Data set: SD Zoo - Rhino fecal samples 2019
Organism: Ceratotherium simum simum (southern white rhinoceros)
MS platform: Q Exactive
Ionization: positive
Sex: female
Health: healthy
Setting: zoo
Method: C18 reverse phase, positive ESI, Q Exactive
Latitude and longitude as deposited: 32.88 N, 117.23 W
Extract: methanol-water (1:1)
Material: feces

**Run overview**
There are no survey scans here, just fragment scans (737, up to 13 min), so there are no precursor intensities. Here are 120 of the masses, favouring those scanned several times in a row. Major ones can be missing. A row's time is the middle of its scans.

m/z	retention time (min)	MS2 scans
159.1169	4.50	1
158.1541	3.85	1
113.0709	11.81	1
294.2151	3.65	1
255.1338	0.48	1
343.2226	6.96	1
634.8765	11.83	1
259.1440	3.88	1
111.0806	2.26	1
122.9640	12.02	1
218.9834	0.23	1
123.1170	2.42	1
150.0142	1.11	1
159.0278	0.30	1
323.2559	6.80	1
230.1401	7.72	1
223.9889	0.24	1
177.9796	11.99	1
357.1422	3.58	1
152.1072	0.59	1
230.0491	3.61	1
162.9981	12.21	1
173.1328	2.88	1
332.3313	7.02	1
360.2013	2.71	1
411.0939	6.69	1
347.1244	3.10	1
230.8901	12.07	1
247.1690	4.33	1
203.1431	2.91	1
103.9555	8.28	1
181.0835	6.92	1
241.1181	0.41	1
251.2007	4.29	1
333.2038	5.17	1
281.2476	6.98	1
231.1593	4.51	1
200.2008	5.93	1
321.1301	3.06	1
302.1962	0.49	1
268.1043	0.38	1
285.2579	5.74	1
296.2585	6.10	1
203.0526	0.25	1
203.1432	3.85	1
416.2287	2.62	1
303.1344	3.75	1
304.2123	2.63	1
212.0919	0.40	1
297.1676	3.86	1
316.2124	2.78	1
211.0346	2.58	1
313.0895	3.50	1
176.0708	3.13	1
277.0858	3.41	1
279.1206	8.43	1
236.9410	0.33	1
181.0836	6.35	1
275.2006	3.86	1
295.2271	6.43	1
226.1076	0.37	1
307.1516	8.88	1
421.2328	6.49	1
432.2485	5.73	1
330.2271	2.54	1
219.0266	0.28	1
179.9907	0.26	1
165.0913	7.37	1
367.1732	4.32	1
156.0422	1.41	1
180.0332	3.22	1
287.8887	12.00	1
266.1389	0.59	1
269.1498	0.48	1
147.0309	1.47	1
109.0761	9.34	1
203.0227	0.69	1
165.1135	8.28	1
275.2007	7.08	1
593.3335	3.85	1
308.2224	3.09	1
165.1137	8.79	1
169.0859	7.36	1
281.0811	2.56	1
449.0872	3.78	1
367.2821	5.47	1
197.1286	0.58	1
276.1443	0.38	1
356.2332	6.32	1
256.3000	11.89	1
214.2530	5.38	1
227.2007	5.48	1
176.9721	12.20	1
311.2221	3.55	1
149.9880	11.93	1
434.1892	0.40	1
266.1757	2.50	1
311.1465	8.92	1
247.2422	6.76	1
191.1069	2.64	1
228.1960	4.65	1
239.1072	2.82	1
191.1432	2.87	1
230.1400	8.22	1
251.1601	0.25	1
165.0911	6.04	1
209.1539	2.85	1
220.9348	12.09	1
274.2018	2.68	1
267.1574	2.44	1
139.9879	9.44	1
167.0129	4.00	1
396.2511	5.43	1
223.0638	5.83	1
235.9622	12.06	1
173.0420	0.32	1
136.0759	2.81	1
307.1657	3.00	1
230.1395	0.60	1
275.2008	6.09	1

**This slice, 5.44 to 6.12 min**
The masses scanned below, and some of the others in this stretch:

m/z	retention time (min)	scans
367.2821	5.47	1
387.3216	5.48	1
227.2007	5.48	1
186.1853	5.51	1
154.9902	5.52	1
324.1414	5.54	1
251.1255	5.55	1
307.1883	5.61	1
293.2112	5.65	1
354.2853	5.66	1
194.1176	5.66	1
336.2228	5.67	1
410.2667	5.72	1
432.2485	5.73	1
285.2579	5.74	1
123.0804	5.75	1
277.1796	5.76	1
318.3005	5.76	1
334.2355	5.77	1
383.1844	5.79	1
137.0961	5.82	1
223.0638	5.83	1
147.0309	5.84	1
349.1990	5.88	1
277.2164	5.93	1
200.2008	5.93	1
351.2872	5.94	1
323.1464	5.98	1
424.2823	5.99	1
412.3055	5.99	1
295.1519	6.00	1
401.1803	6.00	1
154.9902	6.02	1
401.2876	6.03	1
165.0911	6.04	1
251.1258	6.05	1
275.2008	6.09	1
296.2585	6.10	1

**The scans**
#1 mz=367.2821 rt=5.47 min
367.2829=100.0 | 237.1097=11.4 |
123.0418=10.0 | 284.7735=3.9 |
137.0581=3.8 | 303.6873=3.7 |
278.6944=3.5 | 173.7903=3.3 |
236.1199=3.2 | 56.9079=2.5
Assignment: Best ion formula, uncertain: C20H40NaO4+. A better scan would help confirm this.

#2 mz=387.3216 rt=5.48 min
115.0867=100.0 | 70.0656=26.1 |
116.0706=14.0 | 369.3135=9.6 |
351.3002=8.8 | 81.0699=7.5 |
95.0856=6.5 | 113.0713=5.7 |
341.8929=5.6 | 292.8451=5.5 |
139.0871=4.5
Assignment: Tentatively 3-hydroxyhexadecanoyl ornithine, CCCCCCCCCCCCCC(O)CC(=O)NC(CCCN)C(=O)O or a related isomer (C21H42N2O4, [M+H]+).
Annotated peaks: 70.0656 C4H8N+; 81.0699 C6H9+; 95.0856 C7H11+; 113.0713 C5H9N2O+; 115.0867 C5H11N2O+; 116.0706 C5H10NO2+; 139.0871 C7H11N2O+; 351.3002 C21H39N2O2+ (loss of 2 H2O)

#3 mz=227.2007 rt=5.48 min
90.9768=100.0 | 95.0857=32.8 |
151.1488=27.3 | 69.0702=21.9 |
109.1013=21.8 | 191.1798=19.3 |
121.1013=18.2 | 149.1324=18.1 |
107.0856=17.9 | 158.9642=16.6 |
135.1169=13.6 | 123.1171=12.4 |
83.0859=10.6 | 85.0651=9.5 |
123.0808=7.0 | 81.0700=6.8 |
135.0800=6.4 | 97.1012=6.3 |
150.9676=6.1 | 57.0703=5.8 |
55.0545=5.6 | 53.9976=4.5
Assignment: C14H27O2+; most likely C14H26O2 as [M+H]+. No structure assigned.
Annotated peaks: 55.0545 C4H7+ (loss of C10H20O2); 57.0703 C4H9+ (loss of C10H18O2); 69.0702 C5H9+ (loss of C9H18O2); 81.0700 C6H9+ (loss of C8H18O2); 83.0859 C6H11+ (loss of C8H16O2); 85.0651 C5H9O+ (loss of C9H18O); 95.0857 C7H11+ (loss of C7H16O2); 97.1012 C7H13+ (loss of C7H14O2); 107.0856 C8H11+; 109.1013 C8H13+ (loss of C6H14O2); 121.1013 C9H13+; 123.0808 C8H11O+; 123.1171 C9H15+ (loss of C5H12O2); 149.1324 C11H17+; 151.1488 C11H19+ (loss of C3H8O2); 191.1798 C14H23+ (loss of 2 H2O)

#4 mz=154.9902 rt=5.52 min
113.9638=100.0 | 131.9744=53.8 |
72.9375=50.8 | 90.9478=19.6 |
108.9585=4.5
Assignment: Reads as inorganic or metal-containing ion.

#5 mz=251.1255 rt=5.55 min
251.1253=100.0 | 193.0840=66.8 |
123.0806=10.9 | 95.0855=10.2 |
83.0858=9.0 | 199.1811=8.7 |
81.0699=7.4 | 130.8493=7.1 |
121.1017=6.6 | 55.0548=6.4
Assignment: Best ion formula, uncertain: C12H20NaO4+.
Chance of each structure for C12H20O4 [M+Na]+: 0.07 2-butoxycarbonylcyclohexane-1-carboxylic acid, CCCCOC(=O)C1CCCCC1C(=O)O; 0.04 C=COC(=O)C(C)(CCCCCC)C(=O)O (in silico); 0.89 none of these
Annotated peaks: 55.0548 C4H7+ (loss of C8H13NaO4); 81.0699 C6H9+ (loss of C6H11NaO4); 83.0858 C6H11+ (loss of C6H9NaO4); 95.0855 C7H11+ (loss of C5H9NaO4); 121.1017 C9H13+ (loss of C3H7NaO4); 123.0806 C8H11O+ (loss of C4H9NaO3); 193.0840 C9H14NaO3+ (loss of C3H6O); 251.1253 C12H20NaO4+ (precursor)

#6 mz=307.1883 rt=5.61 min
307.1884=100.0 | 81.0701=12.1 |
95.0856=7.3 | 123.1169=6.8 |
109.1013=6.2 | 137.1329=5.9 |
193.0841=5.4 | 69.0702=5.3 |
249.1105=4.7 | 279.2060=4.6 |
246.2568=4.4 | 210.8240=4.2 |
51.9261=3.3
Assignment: Best ion formula, uncertain: C16H28NaO4+. A better scan would help confirm this.
Annotated peaks: 69.0702 C5H9+; 81.0701 C6H9+; 95.0856 C7H11+; 109.1013 C8H13+ (loss of C8H15NaO4); 123.1169 C9H15+ (loss of C7H13NaO4); 137.1329 C10H17+ (loss of C6H11NaO4); 193.0841 C9H14NaO3+ (loss of C7H14O); 249.1105 C12H18NaO4+ (loss of C4H10); 307.1884 C16H28NaO4+ (precursor)

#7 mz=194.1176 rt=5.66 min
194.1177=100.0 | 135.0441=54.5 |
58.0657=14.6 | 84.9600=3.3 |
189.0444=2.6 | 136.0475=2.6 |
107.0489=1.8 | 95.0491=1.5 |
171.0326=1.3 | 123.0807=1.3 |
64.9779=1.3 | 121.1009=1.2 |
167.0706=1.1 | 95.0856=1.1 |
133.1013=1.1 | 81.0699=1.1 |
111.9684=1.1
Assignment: Tentatively (4-carboxyphenyl)methyl-trimethylazanium, C[N+](C)(C)Cc1ccc(C(=O)O)cc1 (C11H16NO2, [M]+).
Chance of each structure for C11H16NO2 [M]+: 0.56 (4-carboxyphenyl)methyl-trimethylazanium, C[N+](C)(C)Cc1ccc(C(=O)O)cc1; 0.06 (3-carboxyphenyl)methyl-trimethylazanium, C[N+](C)(C)Cc1cccc(C(=O)O)c1; 0.38 none of these
Annotated peaks: 58.0657 C3H8N+ (loss of C8H8O2); 135.0441 C8H7O2+ (loss of C3H9N); 194.1177 C11H16NO2+ (precursor)

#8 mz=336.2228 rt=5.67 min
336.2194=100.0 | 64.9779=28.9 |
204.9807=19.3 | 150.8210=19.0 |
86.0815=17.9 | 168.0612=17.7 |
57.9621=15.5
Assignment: Best ion formula, uncertain: C18H32NaO4+. The selected precursor is its M+1 isotope peak.

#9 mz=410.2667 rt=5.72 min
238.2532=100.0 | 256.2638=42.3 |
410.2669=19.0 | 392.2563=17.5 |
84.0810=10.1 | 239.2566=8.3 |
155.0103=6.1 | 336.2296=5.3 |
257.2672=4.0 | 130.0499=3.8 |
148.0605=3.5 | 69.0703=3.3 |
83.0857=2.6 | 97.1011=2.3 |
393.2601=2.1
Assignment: Lipid LPE O-14:1 (C19H40NO6P, [M+H]+); chains and positions are not fixed.
Annotated peaks: 84.0810 C5H10N+; 155.0103 C3H8O5P+; 238.2532 C16H32N+ (loss of C3H9O6P); 256.2638 C16H34NO+ (loss of C3H7O5P); 336.2296 C16H35NO4P+ (loss of C3H6O2); 392.2563 C19H39NO5P+ (loss of H2O); 410.2669 C19H41NO6P+ (precursor)

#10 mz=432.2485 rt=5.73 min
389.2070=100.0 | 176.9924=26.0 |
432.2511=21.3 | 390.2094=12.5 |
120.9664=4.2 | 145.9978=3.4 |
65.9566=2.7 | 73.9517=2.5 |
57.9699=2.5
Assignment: Comes out with scan 9, and together they fit one molecule, C19H40NO6P, as [M+H]+ there and [M+Na]+ here. Probably LPE O-14:1, C19H40NO6P, as [M+Na]+.
Annotated peaks: 176.9924 C3H7NaO5P+; 389.2070 C17H35NaO6P+ (loss of C2H5N); 432.2511 C19H40NNaO6P+ (precursor)

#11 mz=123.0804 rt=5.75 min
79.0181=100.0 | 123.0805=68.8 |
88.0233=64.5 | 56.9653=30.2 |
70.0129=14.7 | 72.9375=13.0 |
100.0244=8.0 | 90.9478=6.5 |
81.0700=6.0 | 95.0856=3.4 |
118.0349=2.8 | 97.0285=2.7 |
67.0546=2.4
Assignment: C8H11O+; most likely C8H10O as [M+H]+. No structure assigned.

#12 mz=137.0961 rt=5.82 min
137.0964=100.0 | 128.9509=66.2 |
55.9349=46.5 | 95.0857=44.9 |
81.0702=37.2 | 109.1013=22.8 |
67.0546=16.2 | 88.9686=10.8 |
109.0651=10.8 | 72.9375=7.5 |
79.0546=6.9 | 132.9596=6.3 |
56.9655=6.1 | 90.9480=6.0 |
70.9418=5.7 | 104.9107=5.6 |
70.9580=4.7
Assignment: Composition C9H13O+; not identified further.
Annotated peaks: 67.0546 C5H7+ (loss of C4H6O); 79.0546 C6H7+ (loss of C3H6O); 81.0702 C6H9+ (loss of C3H4O); 95.0857 C7H11+ (loss of C2H2O); 109.0651 C7H9O+ (loss of C2H4); 109.1013 C8H13+ (loss of CO); 137.0964 C9H13O+ (precursor)

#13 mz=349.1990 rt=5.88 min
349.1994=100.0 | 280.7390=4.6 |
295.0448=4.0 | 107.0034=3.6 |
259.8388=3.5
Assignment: Best ion formula, uncertain: C18H30NaO5+. Another ion of the same compound would help confirm this.

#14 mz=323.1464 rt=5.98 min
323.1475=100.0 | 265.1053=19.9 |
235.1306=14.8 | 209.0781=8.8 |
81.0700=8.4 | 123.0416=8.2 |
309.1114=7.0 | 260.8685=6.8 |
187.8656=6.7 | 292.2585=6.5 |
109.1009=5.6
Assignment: Best ion formula, uncertain: C15H24NaO6+.
Annotated peaks: 81.0700 C6H9+; 109.1009 C8H13+; 123.0416 C5H8NaO2+; 209.0781 C9H14NaO4+ (loss of C6H10O2); 235.1306 C12H20NaO3+ (loss of C3H4O3); 265.1053 C12H18NaO5+ (loss of C3H6O); 323.1475 C15H24NaO6+ (precursor)

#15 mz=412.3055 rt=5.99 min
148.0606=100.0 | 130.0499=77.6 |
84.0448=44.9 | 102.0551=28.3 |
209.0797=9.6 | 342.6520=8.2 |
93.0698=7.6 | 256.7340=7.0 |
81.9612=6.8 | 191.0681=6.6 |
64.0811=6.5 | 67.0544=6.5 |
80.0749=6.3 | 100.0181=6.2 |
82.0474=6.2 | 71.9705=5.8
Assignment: A weak lead: FA 18:1 amide of glutamic acid, C23H41NO5, [M+H]+.
Annotated peaks: 67.0544 C5H7+; 84.0448 C4H6NO+; 93.0698 C7H9+; 102.0551 C4H8NO2+; 130.0499 C5H8NO3+; 148.0606 C5H10NO4+

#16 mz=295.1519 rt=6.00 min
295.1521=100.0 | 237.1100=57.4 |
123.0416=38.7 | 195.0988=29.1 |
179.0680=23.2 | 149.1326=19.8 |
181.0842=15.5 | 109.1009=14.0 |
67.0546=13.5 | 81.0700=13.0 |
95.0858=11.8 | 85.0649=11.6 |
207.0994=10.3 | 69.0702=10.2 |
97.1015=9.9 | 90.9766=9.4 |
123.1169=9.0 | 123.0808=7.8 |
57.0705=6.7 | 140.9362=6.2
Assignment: C14H24NaO5+; most likely C14H24O5 as [M+Na]+. No structure assigned.
Annotated peaks: 57.0705 C4H9+; 67.0546 C5H7+; 69.0702 C5H9+; 81.0700 C6H9+; 85.0649 C5H9O+; 95.0858 C7H11+; 97.1015 C7H13+ (loss of C7H11NaO5); 109.1009 C8H13+ (loss of C6H11NaO5); 123.0416 C5H8NaO2+ (loss of C9H16O3); 123.0808 C8H11O+ (loss of C6H13NaO4); 123.1169 C9H15+ (loss of C5H9NaO5); 149.1326 C11H17+ (loss of C3H7NaO5); 179.0680 C8H12NaO3+ (loss of C6H12O2); 181.0842 C8H14NaO3+ (loss of C6H10O2); 195.0988 C9H16NaO3+ (loss of C5H8O2); 207.0994 C10H16NaO3+ (loss of C4H8O2); 237.1100 C11H18NaO4+ (loss of C3H6O); 295.1521 C14H24NaO5+ (precursor)

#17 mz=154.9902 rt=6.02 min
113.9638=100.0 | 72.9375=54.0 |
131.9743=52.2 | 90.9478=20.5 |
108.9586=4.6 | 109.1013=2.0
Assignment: Reads as inorganic or metal-containing ion.

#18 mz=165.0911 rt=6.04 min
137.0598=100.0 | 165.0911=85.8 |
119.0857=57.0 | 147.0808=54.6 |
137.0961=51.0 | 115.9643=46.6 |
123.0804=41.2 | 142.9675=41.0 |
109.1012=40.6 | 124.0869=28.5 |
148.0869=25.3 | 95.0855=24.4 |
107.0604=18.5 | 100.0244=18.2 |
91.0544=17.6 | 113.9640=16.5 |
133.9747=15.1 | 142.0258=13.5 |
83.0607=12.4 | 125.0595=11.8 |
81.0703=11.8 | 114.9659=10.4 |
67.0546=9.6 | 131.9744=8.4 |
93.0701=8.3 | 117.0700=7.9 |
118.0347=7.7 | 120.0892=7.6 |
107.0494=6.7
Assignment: C10H13O2+; most likely C10H12O2 as [M+H]+. No structure assigned.
Chance of each structure for C10H12O2 [M+H]+: 0.26 Thymoquinone, CC1=CC(=O)C(C(C)C)=CC1=O; 0.09 3-methyl-6-propan-2-ylcyclohexa-3,5-diene-1,2-dione, CC1=CC=C(C(C)C)C(=O)C1=O; 0.07 2-methyl-6-propan-2-ylcyclohexa-2,5-diene-1,4-dione, CC1=CC(=O)C=C(C(C)C)C1=O; 0.05 2-ethylidene-4-propan-2-ylcyclopent-4-ene-1,3-dione, CC=C1C(=O)C=C(C(C)C)C1=O; 0.04 2,6-dimethyl-2,3-dihydro-1-benzofuran-4-ol, Cc1cc(O)c2c(c1)OC(C)C2; 0.49 none of these
Annotated peaks: 67.0546 C5H7+ (loss of C5H6O2); 81.0703 C6H9+ (loss of C4H4O2); 91.0544 C7H7+ (loss of C3H6O2); 93.0701 C7H9+ (loss of C3H4O2); 95.0855 C7H11+ (loss of C3H2O2); 107.0494 C7H7O+ (loss of C3H6O); 109.1012 C8H13+ (loss of C2O2); 117.0700 C9H9+ (loss of CH4O2); 119.0857 C9H11+ (loss of CH2O2); 123.0804 C8H11O+ (loss of C2H2O); 125.0595 C7H9O2+ (loss of C3H4); 137.0598 C8H9O2+ (loss of C2H4); 137.0961 C9H13O+ (loss of CO); 147.0808 C10H11O+ (loss of H2O); 165.0911 C10H13O2+ (precursor)

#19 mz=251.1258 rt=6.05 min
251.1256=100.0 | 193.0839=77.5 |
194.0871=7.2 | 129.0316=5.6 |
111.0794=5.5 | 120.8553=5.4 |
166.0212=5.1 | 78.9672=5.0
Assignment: Best ion formula, uncertain: C12H20NaO4+.
Annotated peaks: 193.0839 C9H14NaO3+ (loss of C3H6O); 251.1256 C12H20NaO4+ (precursor)

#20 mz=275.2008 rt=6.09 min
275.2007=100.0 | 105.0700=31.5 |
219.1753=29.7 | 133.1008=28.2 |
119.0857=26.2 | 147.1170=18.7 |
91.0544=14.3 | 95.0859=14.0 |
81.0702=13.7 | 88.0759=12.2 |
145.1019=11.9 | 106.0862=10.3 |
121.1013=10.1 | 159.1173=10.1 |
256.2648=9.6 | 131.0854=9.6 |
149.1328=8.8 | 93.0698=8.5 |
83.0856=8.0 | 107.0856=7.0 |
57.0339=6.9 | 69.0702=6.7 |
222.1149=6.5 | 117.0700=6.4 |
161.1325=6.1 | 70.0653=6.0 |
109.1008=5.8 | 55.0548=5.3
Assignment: Small ions: 161.1325 C12H17+, 159.1173 C12H15+, 149.1328 C11H17+, 147.1170 C11H15+, 131.0854 C10H11+, 121.1013 C9H13+, 119.0857 C9H11+, 117.0700 C9H9+, 109.1008 C8H13+, 107.0856 C8H11+, 105.0700 C8H9+, 95.0859 C7H11+, 93.0698 C7H9+, 91.0544 C7H7+, 83.0856 C6H11+, 81.0702 C6H9+, 70.0653 C4H8N+, 69.0702 C5H9+, 57.0339 C3H5O+. Commonly read as 91.0544 (benzyl or tropylium), 70.0653 (proline immonium), though other structures fit.

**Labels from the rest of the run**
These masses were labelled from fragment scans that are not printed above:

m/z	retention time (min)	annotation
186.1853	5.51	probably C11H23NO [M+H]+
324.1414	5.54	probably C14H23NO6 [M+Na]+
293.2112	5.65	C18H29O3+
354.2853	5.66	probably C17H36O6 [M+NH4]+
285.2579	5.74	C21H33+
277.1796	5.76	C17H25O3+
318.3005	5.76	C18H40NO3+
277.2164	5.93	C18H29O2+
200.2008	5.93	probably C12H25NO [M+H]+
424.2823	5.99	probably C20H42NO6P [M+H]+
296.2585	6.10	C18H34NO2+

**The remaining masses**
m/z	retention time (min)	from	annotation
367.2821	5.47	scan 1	tentatively C20H40NaO4+
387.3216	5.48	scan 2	tentatively 3-hydroxyhexadecanoyl ornithine or an isomer, C21H42N2O4 [M+H]+
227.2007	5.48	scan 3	probably C14H26O2 [M+H]+
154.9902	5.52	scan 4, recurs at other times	probably an inorganic or metal-containing ion (perhaps background, or a peak's tail)
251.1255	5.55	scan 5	tentatively C12H20NaO4+
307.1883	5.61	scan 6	tentatively C16H28NaO4+
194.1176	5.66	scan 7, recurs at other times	tentatively (4-carboxyphenyl)methyl-trimethylazanium, C11H16NO2 [M]+, usually a lab contaminant (perhaps background, or a peak's tail)
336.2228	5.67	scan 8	perhaps an isotope peak of C18H32NaO4+
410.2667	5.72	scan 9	LPE O-14:1, C19H40NO6P [M+H]+
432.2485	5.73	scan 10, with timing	probably [M+Na]+ of the molecule that gives 410.2667 (LPE O-14:1)
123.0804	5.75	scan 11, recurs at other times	probably C8H10O [M+H]+ (perhaps background, or a peak's tail)
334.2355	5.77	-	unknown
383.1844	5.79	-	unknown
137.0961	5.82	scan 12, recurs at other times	C9H13O+ (perhaps background, or a peak's tail)
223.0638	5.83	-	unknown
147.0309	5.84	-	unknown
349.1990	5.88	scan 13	tentatively C18H30NaO5+
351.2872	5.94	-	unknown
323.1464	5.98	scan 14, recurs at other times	tentatively C15H24NaO6+ (perhaps background, or a peak's tail)
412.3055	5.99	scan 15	tentatively FA 18:1 amide of glutamic acid, C23H41NO5 [M+H]+
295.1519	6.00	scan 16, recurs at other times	probably C14H24O5 [M+Na]+ (perhaps background, or a peak's tail)
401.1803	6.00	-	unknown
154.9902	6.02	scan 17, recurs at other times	probably an inorganic or metal-containing ion (perhaps background, or a peak's tail)
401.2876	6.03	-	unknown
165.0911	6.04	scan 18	probably C10H12O2 [M+H]+
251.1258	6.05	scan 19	tentatively C12H20NaO4+
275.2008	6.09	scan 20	unknown

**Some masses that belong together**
- At 5.72 min, 2 masses probably come from one molecule, LPE O-14:1 (C19H40NO6P): 410.2667 [M+H]+ and 432.2485 [M+Na]+.